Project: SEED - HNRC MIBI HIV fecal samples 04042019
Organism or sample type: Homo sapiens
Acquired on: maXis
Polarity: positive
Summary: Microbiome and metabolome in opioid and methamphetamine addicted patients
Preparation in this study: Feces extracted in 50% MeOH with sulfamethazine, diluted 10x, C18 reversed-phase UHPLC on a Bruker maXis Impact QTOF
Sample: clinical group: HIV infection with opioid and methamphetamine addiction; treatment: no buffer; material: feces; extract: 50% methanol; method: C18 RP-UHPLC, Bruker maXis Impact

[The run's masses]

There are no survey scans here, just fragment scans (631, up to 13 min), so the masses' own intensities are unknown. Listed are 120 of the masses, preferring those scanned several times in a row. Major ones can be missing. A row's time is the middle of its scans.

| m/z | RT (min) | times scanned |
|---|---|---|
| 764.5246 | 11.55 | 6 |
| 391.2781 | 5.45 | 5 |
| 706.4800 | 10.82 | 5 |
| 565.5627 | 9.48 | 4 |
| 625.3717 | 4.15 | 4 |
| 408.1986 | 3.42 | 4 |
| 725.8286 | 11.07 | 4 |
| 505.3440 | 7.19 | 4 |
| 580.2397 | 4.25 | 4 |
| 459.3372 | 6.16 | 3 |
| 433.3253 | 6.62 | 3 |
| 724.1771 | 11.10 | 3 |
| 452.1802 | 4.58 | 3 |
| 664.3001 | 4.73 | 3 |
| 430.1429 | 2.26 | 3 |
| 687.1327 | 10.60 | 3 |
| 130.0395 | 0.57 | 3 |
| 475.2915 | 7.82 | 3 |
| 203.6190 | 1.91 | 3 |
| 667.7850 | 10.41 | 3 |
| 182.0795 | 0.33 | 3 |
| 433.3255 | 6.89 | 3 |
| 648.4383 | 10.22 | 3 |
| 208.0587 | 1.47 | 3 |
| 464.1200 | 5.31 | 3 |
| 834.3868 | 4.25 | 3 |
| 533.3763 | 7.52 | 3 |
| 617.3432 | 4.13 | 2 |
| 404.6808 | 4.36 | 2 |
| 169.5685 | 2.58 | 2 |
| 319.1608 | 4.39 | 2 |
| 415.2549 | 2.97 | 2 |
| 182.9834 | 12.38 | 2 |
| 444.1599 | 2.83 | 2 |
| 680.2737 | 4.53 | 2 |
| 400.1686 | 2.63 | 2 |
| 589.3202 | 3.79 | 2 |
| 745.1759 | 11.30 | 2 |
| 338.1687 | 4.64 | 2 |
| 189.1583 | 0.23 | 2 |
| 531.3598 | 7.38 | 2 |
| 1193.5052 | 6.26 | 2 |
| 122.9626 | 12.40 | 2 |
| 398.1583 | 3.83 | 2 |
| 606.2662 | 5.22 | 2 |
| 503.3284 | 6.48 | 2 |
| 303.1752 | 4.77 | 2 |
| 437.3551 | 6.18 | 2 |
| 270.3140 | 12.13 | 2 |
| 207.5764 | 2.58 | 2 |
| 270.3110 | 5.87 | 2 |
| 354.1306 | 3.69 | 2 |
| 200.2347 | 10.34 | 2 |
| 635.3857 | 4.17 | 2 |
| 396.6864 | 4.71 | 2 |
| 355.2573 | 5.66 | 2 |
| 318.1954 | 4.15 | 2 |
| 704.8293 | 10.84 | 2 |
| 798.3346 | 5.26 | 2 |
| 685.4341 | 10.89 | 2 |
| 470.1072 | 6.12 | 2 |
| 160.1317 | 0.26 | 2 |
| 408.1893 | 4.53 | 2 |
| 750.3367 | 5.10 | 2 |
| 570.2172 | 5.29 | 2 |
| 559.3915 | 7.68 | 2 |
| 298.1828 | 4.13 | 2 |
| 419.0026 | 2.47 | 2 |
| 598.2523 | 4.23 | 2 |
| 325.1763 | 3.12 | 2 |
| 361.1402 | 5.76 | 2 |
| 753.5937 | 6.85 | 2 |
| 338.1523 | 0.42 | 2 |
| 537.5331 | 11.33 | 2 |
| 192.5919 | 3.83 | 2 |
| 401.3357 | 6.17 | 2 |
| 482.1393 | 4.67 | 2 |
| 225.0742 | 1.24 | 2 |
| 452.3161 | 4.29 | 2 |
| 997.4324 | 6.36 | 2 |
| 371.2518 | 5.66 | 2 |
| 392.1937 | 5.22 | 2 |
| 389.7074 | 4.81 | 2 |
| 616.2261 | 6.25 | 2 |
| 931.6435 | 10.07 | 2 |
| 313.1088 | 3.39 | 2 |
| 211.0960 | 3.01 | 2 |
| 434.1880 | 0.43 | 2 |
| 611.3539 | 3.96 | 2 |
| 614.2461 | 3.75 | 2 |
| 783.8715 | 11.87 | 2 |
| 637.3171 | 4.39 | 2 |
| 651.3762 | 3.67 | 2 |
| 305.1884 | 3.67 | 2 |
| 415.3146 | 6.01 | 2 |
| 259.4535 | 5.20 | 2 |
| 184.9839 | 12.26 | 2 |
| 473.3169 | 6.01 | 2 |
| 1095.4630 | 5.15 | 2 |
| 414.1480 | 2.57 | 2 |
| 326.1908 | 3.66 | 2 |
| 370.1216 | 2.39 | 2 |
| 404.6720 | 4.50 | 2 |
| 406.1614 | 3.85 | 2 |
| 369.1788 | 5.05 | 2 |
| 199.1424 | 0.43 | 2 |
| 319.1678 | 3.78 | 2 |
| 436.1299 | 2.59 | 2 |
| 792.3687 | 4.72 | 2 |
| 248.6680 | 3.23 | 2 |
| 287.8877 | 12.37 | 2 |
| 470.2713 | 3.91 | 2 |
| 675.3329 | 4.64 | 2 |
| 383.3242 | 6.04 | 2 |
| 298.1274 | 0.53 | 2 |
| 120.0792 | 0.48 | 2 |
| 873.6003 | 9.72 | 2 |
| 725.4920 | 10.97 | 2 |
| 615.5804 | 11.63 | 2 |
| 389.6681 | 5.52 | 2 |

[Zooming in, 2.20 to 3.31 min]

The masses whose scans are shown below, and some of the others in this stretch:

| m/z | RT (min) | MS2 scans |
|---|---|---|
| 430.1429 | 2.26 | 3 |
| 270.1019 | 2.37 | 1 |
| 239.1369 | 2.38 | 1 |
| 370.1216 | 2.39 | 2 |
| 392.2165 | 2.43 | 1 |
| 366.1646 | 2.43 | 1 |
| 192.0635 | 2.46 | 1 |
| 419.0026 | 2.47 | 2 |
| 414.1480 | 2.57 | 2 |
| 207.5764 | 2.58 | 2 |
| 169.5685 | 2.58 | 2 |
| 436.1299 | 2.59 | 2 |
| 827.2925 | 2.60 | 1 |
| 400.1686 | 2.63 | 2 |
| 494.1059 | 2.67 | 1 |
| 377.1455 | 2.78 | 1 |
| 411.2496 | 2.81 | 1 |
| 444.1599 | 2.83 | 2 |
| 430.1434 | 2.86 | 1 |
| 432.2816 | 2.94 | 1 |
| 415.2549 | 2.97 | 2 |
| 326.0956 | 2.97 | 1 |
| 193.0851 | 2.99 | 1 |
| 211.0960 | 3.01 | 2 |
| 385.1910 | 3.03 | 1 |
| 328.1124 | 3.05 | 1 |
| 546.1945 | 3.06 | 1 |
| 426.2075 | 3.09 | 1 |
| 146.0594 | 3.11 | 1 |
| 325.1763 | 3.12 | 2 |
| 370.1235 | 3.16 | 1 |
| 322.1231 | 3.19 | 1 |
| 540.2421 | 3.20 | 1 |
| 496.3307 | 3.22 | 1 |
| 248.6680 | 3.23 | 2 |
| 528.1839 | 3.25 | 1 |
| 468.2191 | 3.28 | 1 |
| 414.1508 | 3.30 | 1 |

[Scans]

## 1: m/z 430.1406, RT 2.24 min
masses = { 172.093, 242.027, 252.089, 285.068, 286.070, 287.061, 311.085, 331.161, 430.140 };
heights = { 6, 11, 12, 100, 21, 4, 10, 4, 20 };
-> C21H24N3O5S+; most likely C21H23N3O5S as [M+H]+. No structure assigned. (p = 0.89). Likely class: Benzothiazepines.
Annotated peaks: 242.027 C13H8NO2S+ | 311.085 C17H15N2O2S+ | 430.140 C21H24N3O5S+ (precursor)

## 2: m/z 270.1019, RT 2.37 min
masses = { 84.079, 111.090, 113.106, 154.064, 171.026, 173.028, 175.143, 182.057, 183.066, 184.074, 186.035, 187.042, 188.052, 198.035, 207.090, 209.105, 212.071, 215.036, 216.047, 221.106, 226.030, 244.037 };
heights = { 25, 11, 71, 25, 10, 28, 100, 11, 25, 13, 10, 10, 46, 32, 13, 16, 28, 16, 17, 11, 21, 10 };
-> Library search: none. No confident formula.

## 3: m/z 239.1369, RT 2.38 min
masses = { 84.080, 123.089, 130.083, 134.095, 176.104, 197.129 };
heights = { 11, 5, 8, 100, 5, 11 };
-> C12H19N2O3+; most likely C12H18N2O3 as [M+H]+. No structure assigned. (p = 0.98). Likely class: Carboxylic acids and derivatives.
Annotated peaks: 84.080 C5H10N+ | 197.129 C10H17N2O2+ loss of C2H2O
Structure candidates for C12H18N2O3 [M+H]+, most likely first: CC(=O)NC(CCCCn1cccc1)C(=O)O (in silico): 13% | CC(=O)c1cccn1CCCCC(N)C(=O)O (in silico): 6% | none of these: 81%

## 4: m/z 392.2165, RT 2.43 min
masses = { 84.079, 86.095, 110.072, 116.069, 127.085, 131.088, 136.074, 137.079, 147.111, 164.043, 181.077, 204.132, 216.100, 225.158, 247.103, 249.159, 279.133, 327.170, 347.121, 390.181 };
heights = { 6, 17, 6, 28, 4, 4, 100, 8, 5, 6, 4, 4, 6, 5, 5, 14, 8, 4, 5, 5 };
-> C20H30N3O5+; most likely C20H29N3O5 as [M+H]+. No structure assigned. (p = 0.93). Likely class: Carboxylic acids and derivatives.
Annotated peaks: 84.079 C5H10N+ | 110.072 C5H8N3+ | 116.069 C5H10NO2+ | 127.085 C6H11N2O+ | 147.111 C6H15N2O2+ | 181.077 C12H9N2+ | 216.100 C13H14NO2+ | 225.158 C12H21N2O2+ | 249.159 C14H21N2O2+ | 279.133 C14H19N2O4+ | 327.170 C19H23N2O3+
Structure candidates for C20H29N3O5 [M+H]+, most likely first: Leu-Tyr-Pro, CC(C)CC(N)C(=O)NC(Cc1ccc(O)cc1)C(=O)N1CCCC1C(=O)O: 6% | Ile-Tyr-Pro, CCC(C)C(N)C(=O)NC(Cc1ccc(O)cc1)C(=O)N1CCCC1C(=O)O: 4% | none of these: 90%

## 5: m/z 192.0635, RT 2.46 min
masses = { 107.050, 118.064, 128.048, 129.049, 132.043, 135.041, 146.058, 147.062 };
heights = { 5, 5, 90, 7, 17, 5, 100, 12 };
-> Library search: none. Tentative formulas, best first: C8H11NNaO3+ 0.11. Mass differences fit CH2O2 to 146.058, C2H4O2 to 132.043, CH2O2 + H2O to 128.048.

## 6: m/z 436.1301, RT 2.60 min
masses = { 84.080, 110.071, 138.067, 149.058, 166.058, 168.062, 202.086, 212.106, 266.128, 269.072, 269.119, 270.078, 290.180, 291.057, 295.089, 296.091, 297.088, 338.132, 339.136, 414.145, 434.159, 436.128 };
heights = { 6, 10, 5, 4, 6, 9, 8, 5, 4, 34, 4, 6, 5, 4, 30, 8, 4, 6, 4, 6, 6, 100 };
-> C21H23N3NaO4S+; most likely C21H23N3O4S as [M+Na]+. No structure assigned. Another ion of the same compound would help confirm this. (p = 0.91).
Annotated peaks: 84.080 C5H10N+ | 110.071 C5H8N3+ | 138.067 C6H8N3O+ | 149.058 C7H10NaO2+ | 166.058 C5H9N3NaO2+ | 168.062 C6H11NNaO3+ | 436.128 C21H23N3NaO4S+ (precursor)

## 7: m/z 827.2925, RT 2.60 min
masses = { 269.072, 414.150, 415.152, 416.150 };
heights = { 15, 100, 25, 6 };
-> Appears at about the same time as scan 6, and the two masses fit one molecule, C21H23N3O4S, as [M+Na]+ there and [2M+H]+ here. The ion is then C42H47N6O8S2+.

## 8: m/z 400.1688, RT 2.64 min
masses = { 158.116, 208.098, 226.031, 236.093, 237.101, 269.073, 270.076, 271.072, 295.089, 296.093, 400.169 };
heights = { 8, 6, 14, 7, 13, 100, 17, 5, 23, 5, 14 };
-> [M+H]+ of C21H25N3O3S; best candidate, uncertain: 7-Hydroxy Quetiapine, OCCOCCN1CCN(C2=Nc3ccc(O)cc3Sc3ccccc32)CC1. (p = 0.67). Likely class: Benzothiazepines.
Annotated peaks: 208.098 C11H14NO3+ | 226.031 C13H8NOS+ | 237.101 C15H13N2O+ | 269.073 C15H13N2OS+ | 295.089 C17H15N2OS+ | 400.169 C21H26N3O3S+ (precursor)
Structure candidates for C21H25N3O3S [M+H]+, most likely first: 7-Hydroxy Quetiapine, OCCOCCN1CCN(C2=Nc3ccc(O)cc3Sc3ccccc32)CC1: 67% | Quetiapine Sulfoxide, [O-][S+]1c2ccccc2N=C(N2CCN(CCOCCO)CC2)c2ccccc21: 6% | OCCOCCN1CCN(C2=Nc3cc(O)ccc3Sc3ccccc32)CC1: 4% | none of these: 23%

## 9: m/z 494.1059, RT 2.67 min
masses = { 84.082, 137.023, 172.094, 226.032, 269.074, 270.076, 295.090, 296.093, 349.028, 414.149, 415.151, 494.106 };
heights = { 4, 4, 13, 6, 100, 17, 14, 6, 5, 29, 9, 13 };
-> C21H24N3O7S2+; most likely C21H23N3O7S2 as [M+H]+. No structure assigned. (p = 0.80).
Annotated peaks: 84.082 C5H10N+ | 137.023 C7H5O3+ | 269.074 C15H13N2OS+ | 414.149 C21H24N3O4S+ loss of SO3 | 494.106 C21H24N3O7S2+ (precursor)

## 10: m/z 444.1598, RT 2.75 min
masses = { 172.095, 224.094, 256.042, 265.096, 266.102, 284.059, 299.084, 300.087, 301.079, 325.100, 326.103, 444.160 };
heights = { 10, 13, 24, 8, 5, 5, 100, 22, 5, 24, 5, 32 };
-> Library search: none. Tentative formulas, best first: C22H26N3O5S+ 0.38.

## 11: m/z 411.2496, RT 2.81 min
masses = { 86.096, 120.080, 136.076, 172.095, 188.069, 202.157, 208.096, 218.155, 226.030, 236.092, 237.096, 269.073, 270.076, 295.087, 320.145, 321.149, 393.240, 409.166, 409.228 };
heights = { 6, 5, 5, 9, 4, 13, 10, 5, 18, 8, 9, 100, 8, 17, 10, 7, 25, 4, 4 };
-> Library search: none. No confident formula. Mass differences fit H2O to 393.240. By mass alone: 120.080 C8H10N+, 86.096 C5H12N+.

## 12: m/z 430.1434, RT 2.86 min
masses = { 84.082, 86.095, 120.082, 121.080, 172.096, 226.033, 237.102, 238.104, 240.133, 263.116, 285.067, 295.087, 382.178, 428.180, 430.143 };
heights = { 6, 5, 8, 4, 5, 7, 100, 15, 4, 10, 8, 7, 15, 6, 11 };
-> C21H24N3O5S+; most likely C21H23N3O5S as [M+H]+. No structure assigned. (p = 0.90). Likely class: Benzothiazepines.
Annotated peaks: 86.095 C5H12N+ | 120.082 C8H10N+ | 121.080 C4H13N2S+ | 172.096 C8H14NO3+ | 226.033 C13H8NOS+ | 237.102 C15H13N2O+ | 240.133 C11H18N3O3+ | 263.116 C17H15N2O+ | 382.178 C21H24N3O4+ loss of OS | 430.143 C21H24N3O5S+ (precursor)
Structure candidates for C21H23N3O5S [M+H]+, most likely first: O=C(O)COCCN1CCN(C2=Nc3ccc(O)cc3S(=O)c3ccccc32)CC1 (in silico): 20% | none of these: 80%

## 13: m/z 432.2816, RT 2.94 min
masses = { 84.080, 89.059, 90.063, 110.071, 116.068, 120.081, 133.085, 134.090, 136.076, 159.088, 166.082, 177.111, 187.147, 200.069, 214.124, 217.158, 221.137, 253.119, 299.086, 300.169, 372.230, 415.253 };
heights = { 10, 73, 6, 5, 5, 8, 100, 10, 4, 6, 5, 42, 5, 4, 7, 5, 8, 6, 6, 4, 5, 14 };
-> Likely Nonaethylene glycol, OCCOCCOCCOCCOCCOCCOCCOCCOCCO (C18H38O10, [M+NH4]+). (p = 0.84).
Annotated peaks: 89.059 C4H9O2+ (piece *CCOCCO) | 133.085 C6H13O3+ (piece *CCOCCOCCO) | 177.111 C8H17O4+ (piece *CCOCCOCCOCCO) | 187.147 C14H19+ | 217.158 C15H21O+ | 221.137 C10H21O5+ (piece *CCOCCOCCOCCOCCO) | 415.253 C18H39O10+ loss of NH3
Structure candidates for C18H38O10 [M+NH4]+, most likely first: Nonaethylene glycol, OCCOCCOCCOCCOCCOCCOCCOCCOCCO: 84% | none of these: 16%

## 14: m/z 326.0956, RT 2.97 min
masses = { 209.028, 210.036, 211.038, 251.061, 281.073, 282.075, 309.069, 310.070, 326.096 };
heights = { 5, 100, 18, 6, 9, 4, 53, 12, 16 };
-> Formula only (level 4): C17H15N3O2S, [M+H]+.
Annotated peaks: 210.036 C13H8NS+ | 251.061 C15H11N2S+ loss of C2H5NO2 | 281.073 C16H13N2OS+ loss of CH3NO | 309.069 C17H13N2O2S+ loss of NH3 | 326.096 C17H16N3O2S+ (precursor)

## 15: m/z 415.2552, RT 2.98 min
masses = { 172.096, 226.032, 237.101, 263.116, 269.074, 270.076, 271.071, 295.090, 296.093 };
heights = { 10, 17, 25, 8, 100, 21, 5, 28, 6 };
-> Elutes with scan 13, and the two masses fit one molecule, C18H38O10, as [M+NH4]+ there and [M+H]+ here. The ion is then C18H39O10+.

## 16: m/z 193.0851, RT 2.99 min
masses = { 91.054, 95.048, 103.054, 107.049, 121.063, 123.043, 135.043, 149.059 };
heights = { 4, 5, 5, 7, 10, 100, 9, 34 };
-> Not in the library, but it fragments like Cuminaldehyde (CC(C)c1ccc(C=O)cc1) offset by +43.9898 = +CO2. Formula C11H12O3, [M+H]+. The formula is firmer than the structure.
Annotated peaks: 91.054 C7H7+ | 95.048 C6H7O+ loss of C5H6O2 | 103.054 C8H7+ loss of C3H6O3 | 107.049 C7H7O+ loss of C4H6O2 | 123.043 C7H7O2+ loss of C4H6O | 135.043 C8H7O2+ loss of C3H6O | 149.059 C9H9O2+ loss of C2H4O

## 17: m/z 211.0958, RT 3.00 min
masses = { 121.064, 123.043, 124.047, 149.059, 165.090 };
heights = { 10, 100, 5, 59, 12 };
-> [M+H]+ of C11H14O4; best candidate, uncertain: O=C(O)CCCCc1cc(O)cc(O)c1. (p = 0.59).
Annotated peaks: 121.064 C8H9O+ loss of C3H6O3 | 123.043 C7H7O2+ loss of C4H8O2 | 149.059 C9H9O2+ loss of C2H6O2 | 165.090 C10H13O2+ loss of CH2O2
Structure candidates for C11H14O4 [M+H]+, most likely first: O=C(O)CCCCc1cc(O)cc(O)c1: 59% | 5-34DiHydroxyPhenylValeric acid, O=C(O)CCCCc1ccc(O)c(O)c1: 6% | none of these: 35%

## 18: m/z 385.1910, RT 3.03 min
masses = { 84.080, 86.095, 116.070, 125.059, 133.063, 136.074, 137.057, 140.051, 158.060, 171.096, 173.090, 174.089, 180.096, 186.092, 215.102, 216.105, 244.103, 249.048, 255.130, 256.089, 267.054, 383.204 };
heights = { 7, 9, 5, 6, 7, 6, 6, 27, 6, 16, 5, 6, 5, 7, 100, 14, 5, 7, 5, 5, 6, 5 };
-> [M+H]+ of C17H28N4O4S; best candidate, uncertain: CC(C)c1nc(CN(C)C(=O)NC(CCN2CCOCC2)C(=O)O)cs1. (p = 0.70).
Annotated peaks: 84.080 C5H10N+ | 86.095 C5H12N+ | 116.070 C5H10NO2+ | 125.059 C7H9O2+ | 140.051 C7H10NS+ | 158.060 C10H8NO+ | 171.096 C8H15N2S+ | 186.092 C12H12NO+ | 215.102 C9H15N2O4+ | 256.089 C14H14N3S+
Structure candidates for C17H28N4O4S [M+H]+, most likely first: CC(C)c1nc(CN(C)C(=O)NC(CCN2CCOCC2)C(=O)O)cs1: 70% | none of these: 30%

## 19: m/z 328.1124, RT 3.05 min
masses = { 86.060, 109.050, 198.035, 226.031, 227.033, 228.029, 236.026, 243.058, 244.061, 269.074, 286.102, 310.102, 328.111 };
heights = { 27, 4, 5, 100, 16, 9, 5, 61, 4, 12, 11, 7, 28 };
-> C17H18N3O2S+; most likely C17H17N3O2S as [M+H]+. No structure assigned. (p = 0.89).
Annotated peaks: 86.060 C4H8NO+ | 226.031 C13H8NOS+ | 243.058 C13H11N2OS+ loss of C4H7NO | 269.074 C15H13N2OS+ loss of C2H5NO | 286.102 C15H16N3OS+ loss of C2H2O | 310.102 C17H16N3OS+ loss of H2O | 328.111 C17H18N3O2S+ (precursor)

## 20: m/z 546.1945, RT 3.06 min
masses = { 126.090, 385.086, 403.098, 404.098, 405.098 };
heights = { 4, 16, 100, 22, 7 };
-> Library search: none. Tentative formulas, best first: C25H33NNaO11+ 0.18.

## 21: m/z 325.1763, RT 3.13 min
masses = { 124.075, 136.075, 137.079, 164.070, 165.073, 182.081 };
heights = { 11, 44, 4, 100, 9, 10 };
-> Ion formula probably C19H26NaO3+. Another ion of the same compound would help confirm this. Some main peaks are unassigned, so the spectrum may be mixed.

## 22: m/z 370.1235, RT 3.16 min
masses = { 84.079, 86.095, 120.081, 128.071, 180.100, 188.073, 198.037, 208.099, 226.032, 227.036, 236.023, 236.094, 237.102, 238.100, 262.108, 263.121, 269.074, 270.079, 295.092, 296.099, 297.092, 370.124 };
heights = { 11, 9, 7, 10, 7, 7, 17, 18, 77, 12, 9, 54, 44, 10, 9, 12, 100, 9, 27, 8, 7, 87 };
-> Level 4: C16H20FN3O4S | [M+H]+.
Annotated peaks: 86.095 C5H12N+ | 128.071 C6H10NO2+ | 188.073 C8H14NO2S+ | 236.094 C9H18NO4S+ | 295.092 C14H16FN2O2S+ loss of C2H5NO2 | 370.124 C16H21FN3O4S+ (precursor)

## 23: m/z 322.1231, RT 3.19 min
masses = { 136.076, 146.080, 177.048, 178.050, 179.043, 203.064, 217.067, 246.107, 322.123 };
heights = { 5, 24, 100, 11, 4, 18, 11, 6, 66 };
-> C15H20N3O3S+; most likely C15H19N3O3S as [M+H]+. No structure assigned. (p = 0.97). Likely class: Diazinanes.
Annotated peaks: 136.076 C8H10NO+ | 146.080 C6H12NO3+ | 177.048 C9H9N2S+ | 203.064 C11H11N2S+ | 217.067 C13H13OS+ | 246.107 C13H16N3S+ loss of C2H4O3 | 322.123 C15H20N3O3S+ (precursor)
Structure candidates for C15H19N3O3S [M+H]+, most likely first: O=C(O)COCCN1CCN(c2nsc3ccccc23)CC1 (in silico): 23% | none of these: 77%

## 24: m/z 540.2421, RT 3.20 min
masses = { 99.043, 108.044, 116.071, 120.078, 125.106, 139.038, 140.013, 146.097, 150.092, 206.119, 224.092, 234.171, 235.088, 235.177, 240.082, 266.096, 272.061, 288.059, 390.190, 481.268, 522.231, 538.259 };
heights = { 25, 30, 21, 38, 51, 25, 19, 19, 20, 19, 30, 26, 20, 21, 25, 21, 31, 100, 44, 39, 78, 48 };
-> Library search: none. No confident formula. Mass differences fit H2O to 522.231. By mass alone: 116.071 C5H10NO2+.

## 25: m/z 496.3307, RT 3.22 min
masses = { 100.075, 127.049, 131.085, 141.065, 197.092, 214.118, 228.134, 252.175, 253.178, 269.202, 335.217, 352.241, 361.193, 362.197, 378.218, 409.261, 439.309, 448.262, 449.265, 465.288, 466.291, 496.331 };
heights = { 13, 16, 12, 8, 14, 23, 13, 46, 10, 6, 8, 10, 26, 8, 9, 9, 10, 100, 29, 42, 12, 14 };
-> Ion formula probably C28H42N5O3+. (p = 0.89).
Annotated peaks: 100.075 C5H10NO+ | 127.049 C5H7N2O2+ | 131.085 C10H11+ | 141.065 C6H9N2O2+ | 197.092 C9H13N2O3+ | 214.118 C9H16N3O3+ | 228.134 C10H18N3O3+ | 252.175 C18H22N+ | 269.202 C18H25N2+ | 352.241 C22H30N3O+ | 378.218 C23H28N3O2+ | 409.261 C24H33N4O2+ loss of C4H9NO | 439.309 C26H39N4O2+ loss of C2H3NO | 465.288 C27H37N4O3+ loss of CH5N | 496.331 C28H42N5O3+ (precursor)

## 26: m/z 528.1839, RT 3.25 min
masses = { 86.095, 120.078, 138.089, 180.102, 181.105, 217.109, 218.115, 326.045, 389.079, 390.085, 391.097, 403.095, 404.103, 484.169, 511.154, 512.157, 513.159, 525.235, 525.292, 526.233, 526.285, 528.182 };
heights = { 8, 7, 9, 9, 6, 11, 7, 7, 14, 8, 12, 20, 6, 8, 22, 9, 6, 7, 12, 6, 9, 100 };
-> Ion formula probably C29H27ClN5O3+. This scan alone may not settle the call. (p = 0.68).
Annotated peaks: 86.095 C5H12N+ | 389.079 C21H14ClN4O2+ | 404.103 C24H19ClNO3+ | 511.154 C29H24ClN4O3+ loss of NH3 | 528.182 C29H27ClN5O3+ (precursor)
Structure candidates for C29H26ClN5O3 [M+H]+, most likely first: C=CC(=O)N1C(C#Cc2cnccc2-c2[nH]c3c(c2Nc2cccc(Cl)c2OC)C(=O)NCC3)CC2CC21: 20% | CC#CC(=O)N1CCCC1C#Cc1cnccc1-c1[nH]c2c(c1Nc1cccc(Cl)c1OC)C(=O)NCC2: 6% | C=CC(=O)N1CC2CC2C1C#Cc1cnccc1-c1[nH]c2c(c1Nc1cccc(Cl)c1OC)C(=O)NCC2: 4% | none of these: 70%

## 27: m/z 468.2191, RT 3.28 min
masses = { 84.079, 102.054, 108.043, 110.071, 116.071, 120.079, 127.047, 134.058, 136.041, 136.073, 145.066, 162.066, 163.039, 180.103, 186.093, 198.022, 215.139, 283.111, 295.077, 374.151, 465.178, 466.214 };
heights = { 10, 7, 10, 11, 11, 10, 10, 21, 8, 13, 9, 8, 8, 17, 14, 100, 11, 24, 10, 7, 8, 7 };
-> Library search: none. No confident formula. By mass alone: 116.071 C5H10NO2+, 102.054 C4H8NO2+.

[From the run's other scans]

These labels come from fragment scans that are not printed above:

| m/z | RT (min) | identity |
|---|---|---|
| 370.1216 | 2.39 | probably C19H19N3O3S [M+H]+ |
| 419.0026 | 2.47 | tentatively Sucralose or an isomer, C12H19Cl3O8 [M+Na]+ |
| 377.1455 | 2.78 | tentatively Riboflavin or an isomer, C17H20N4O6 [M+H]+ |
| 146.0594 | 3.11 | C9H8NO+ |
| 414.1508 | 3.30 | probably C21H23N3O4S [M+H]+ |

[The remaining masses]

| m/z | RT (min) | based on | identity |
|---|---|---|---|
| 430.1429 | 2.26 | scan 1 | probably C21H23N3O5S [M+H]+ |
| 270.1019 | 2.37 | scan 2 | no label |
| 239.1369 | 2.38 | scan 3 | probably C12H18N2O3 [M+H]+ |
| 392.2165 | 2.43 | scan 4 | probably C20H29N3O5 [M+H]+ |
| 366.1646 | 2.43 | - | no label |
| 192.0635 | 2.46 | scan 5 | no label |
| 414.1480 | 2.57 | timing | probably [M+H]+ of the molecule that gives 436.1299 (C21H23N3O4S) |
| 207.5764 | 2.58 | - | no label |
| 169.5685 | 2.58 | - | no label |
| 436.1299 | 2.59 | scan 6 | probably C21H23N3O4S [M+Na]+ |
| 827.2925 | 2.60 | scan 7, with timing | probably [2M+H]+ of the molecule that gives 436.1299 (C21H23N3O4S) |
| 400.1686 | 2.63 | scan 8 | tentatively 7-Hydroxy Quetiapine, C21H25N3O3S [M+H]+ |
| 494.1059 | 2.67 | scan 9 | probably C21H23N3O7S2 [M+H]+ |
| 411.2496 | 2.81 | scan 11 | no label |
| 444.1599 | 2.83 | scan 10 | no label |
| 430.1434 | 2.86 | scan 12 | probably C21H23N3O5S [M+H]+ |
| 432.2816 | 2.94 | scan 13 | likely Nonaethylene glycol, C18H38O10 [M+NH4]+, usually a lab contaminant |
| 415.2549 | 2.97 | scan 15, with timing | probably [M+H]+ of the molecule that gives 432.2816 (likely Nonaethylene glycol), usually a lab contaminant |
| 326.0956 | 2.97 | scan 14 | probably C17H15N3O2S [M+H]+ |
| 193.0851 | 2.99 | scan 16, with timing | probably [M+H-H2O]+ of the molecule that gives 211.0960 (tentatively O=C(O)CCCCc1cc(O)cc(O)c1) |
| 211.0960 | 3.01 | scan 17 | tentatively O=C(O)CCCCc1cc(O)cc(O)c1, C11H14O4 [M+H]+ |
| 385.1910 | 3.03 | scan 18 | tentatively CC(C)c1nc(CN(C)C(=O)NC(CCN2CCOCC2)C(=O)O)cs1, C17H28N4O4S [M+H]+ |
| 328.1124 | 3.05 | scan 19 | probably C17H17N3O2S [M+H]+ |
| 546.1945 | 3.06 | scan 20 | no label |
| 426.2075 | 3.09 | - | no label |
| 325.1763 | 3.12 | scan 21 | tentatively C19H26NaO3+ (the spectrum may be mixed) |
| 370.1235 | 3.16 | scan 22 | probably C16H20FN3O4S [M+H]+ |
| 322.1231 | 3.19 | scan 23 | probably C15H19N3O3S [M+H]+ |
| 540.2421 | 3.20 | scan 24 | no label |
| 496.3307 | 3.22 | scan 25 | tentatively C28H42N5O3+ |
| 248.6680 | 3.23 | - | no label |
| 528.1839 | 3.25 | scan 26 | tentatively C29H27ClN5O3+ |
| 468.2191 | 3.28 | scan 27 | no label |

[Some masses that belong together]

- At 2.59 min, 3 masses probably come from one molecule, C21H23N3O4S: 436.1299 [M+Na]+, 414.1480 [M+H]+ and 827.2925 [2M+H]+.
- At 2.94 min, 2 masses probably come from one molecule, likely Nonaethylene glycol (C18H38O10), usually a lab contaminant: 432.2816 [M+NH4]+ and 415.2549 [M+H]+.
- At 3.01 min, 2 masses probably come from one molecule, tentatively O=C(O)CCCCc1cc(O)cc(O)c1 (C11H14O4): 211.0960 [M+H]+ and 193.0851 [M+H-H2O]+.